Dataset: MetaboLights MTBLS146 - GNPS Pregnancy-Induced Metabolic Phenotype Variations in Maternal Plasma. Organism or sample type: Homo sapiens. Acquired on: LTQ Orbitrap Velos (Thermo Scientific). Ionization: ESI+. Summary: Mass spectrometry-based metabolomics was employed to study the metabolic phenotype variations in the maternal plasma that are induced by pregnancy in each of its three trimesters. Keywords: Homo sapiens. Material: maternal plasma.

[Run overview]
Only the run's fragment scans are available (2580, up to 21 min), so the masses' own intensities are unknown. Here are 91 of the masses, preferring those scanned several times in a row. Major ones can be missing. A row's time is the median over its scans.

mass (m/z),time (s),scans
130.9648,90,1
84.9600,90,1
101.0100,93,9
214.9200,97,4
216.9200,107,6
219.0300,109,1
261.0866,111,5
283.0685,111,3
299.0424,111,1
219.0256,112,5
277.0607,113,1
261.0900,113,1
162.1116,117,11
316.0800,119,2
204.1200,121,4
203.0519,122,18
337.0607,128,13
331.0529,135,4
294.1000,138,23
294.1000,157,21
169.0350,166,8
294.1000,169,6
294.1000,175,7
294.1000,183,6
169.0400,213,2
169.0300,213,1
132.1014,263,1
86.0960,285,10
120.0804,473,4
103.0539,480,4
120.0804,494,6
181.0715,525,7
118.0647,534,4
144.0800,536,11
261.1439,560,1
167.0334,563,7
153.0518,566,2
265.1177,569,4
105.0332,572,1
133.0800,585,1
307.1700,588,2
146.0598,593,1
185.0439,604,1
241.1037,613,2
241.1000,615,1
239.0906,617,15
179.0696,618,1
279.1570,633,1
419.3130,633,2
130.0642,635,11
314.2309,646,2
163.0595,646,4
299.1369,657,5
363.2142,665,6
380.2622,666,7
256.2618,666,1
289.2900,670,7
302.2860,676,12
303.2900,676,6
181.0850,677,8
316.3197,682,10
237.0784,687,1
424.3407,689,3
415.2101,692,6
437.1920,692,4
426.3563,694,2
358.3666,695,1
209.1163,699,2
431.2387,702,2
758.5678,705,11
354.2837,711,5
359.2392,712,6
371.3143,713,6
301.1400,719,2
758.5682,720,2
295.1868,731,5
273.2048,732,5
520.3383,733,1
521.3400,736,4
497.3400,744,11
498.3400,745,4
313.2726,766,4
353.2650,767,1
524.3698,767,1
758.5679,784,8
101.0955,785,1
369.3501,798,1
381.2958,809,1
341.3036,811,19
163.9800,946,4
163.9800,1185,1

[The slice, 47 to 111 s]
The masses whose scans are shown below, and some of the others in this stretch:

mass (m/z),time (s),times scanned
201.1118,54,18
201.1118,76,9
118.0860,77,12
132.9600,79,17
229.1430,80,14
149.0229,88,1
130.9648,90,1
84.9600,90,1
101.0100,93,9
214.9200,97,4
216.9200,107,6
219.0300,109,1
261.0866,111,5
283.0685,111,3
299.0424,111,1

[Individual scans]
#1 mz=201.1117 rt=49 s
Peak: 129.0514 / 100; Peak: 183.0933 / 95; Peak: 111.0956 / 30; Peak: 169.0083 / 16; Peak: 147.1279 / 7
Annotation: Ion formula probably C10H17O4+. A better scan would help confirm this. Some main peaks are unassigned, so the spectrum may be mixed.

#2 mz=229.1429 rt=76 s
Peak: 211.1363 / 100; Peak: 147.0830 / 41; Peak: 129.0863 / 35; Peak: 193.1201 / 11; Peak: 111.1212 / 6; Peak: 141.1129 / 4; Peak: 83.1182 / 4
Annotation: C12H21O4+; most likely C12H20O4 as [M+H]+. No structure assigned.

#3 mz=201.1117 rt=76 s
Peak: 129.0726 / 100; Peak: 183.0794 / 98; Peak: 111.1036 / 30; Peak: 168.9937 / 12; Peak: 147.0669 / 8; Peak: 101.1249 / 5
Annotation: Ion formula probably C10H17O4+. A better scan would help confirm this. Some main peaks are unassigned, so the spectrum may be mixed.

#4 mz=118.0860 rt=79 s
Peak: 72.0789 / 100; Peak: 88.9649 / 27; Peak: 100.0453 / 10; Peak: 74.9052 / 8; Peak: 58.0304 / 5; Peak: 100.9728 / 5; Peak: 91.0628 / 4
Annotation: Ion formula probably C5H12NO2+.

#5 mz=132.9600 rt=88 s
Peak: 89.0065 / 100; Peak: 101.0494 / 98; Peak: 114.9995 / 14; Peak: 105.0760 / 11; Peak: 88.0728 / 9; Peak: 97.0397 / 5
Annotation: Likely inorganic or metal-containing ion. A better scan would help confirm this. Estimated probability 0.78.

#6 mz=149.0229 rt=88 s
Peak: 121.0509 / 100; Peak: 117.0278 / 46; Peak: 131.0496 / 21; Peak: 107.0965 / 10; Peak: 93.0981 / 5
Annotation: Ion formula probably C8H5O3+. A better scan would help confirm this. Some main peaks are unassigned, so the spectrum may be mixed.

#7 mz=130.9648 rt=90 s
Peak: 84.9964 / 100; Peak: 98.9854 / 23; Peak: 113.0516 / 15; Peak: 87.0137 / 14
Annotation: Likely inorganic or metal-containing ion. A better scan would help confirm this. Estimated probability 0.76.

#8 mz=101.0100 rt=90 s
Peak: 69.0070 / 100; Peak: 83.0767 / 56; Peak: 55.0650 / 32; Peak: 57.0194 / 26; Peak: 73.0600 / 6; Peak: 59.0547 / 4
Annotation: Likely inorganic or metal-containing ion. A better scan would help confirm this. Estimated probability 0.78.

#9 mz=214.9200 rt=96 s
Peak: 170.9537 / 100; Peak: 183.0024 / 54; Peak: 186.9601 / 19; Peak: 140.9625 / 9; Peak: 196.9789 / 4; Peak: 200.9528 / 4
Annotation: Likely inorganic or metal-containing ion. A better scan would help confirm this. Estimated probability 0.78.

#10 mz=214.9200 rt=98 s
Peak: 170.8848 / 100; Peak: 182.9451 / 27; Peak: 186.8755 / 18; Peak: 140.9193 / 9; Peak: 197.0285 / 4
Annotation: Likely inorganic or metal-containing ion. Estimated probability 0.80.

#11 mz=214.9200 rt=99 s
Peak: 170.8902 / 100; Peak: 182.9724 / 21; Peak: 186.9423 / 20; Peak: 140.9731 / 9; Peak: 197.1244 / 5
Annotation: Likely inorganic or metal-containing ion. A better scan would help confirm this. Estimated probability 0.78.

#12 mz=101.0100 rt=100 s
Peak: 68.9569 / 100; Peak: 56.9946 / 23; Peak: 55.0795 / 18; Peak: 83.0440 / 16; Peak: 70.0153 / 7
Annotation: Likely inorganic or metal-containing ion. A better scan would help confirm this. Estimated probability 0.76.

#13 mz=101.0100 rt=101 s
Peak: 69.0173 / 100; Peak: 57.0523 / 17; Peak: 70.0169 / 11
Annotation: Likely inorganic or metal-containing ion. A better scan would help confirm this. Estimated probability 0.78.

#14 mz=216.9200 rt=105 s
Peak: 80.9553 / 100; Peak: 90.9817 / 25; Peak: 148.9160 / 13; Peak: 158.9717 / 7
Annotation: Likely inorganic or metal-containing ion. A better scan would help confirm this. Estimated probability 0.78.

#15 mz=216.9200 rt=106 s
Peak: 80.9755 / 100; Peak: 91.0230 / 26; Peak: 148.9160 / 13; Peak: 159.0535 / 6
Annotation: Likely inorganic or metal-containing ion. A better scan would help confirm this. Estimated probability 0.78.

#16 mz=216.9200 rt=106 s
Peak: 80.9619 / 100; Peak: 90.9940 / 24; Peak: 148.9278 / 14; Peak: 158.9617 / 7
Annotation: Likely inorganic or metal-containing ion. A better scan would help confirm this. Estimated probability 0.78.

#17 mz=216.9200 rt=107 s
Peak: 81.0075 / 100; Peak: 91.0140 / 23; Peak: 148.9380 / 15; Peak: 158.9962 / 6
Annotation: Likely inorganic or metal-containing ion. A better scan would help confirm this. Estimated probability 0.78.

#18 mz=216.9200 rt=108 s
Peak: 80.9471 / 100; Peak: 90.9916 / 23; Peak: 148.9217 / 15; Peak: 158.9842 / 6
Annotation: Likely inorganic or metal-containing ion. Estimated probability 0.65.

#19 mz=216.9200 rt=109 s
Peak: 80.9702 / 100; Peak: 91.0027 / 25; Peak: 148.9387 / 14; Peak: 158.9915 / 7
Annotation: Likely inorganic or metal-containing ion. A better scan would help confirm this. Estimated probability 0.78.

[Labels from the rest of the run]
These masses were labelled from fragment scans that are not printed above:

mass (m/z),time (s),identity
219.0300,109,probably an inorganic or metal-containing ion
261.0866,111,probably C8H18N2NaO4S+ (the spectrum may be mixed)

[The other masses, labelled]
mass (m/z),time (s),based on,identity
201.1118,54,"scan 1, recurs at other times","tentatively C10H17O4+ (the spectrum may be mixed) (perhaps background, or a peak's tail)"
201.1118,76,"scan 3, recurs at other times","tentatively C10H17O4+ (the spectrum may be mixed) (perhaps background, or a peak's tail)"
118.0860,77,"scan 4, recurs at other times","tentatively C5H12NO2+ (perhaps background, or a peak's tail)"
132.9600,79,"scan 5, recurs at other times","probably an inorganic or metal-containing ion (perhaps background, or a peak's tail)"
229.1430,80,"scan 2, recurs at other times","probably C12H20O4 [M+H]+ (perhaps background, or a peak's tail)"
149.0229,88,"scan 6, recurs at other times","tentatively C8H5O3+ (the spectrum may be mixed) (perhaps background, or a peak's tail)"
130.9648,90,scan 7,probably an inorganic or metal-containing ion
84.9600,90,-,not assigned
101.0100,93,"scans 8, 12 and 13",probably an inorganic or metal-containing ion
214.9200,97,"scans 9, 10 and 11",probably an inorganic or metal-containing ion
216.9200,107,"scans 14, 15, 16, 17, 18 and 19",probably an inorganic or metal-containing ion
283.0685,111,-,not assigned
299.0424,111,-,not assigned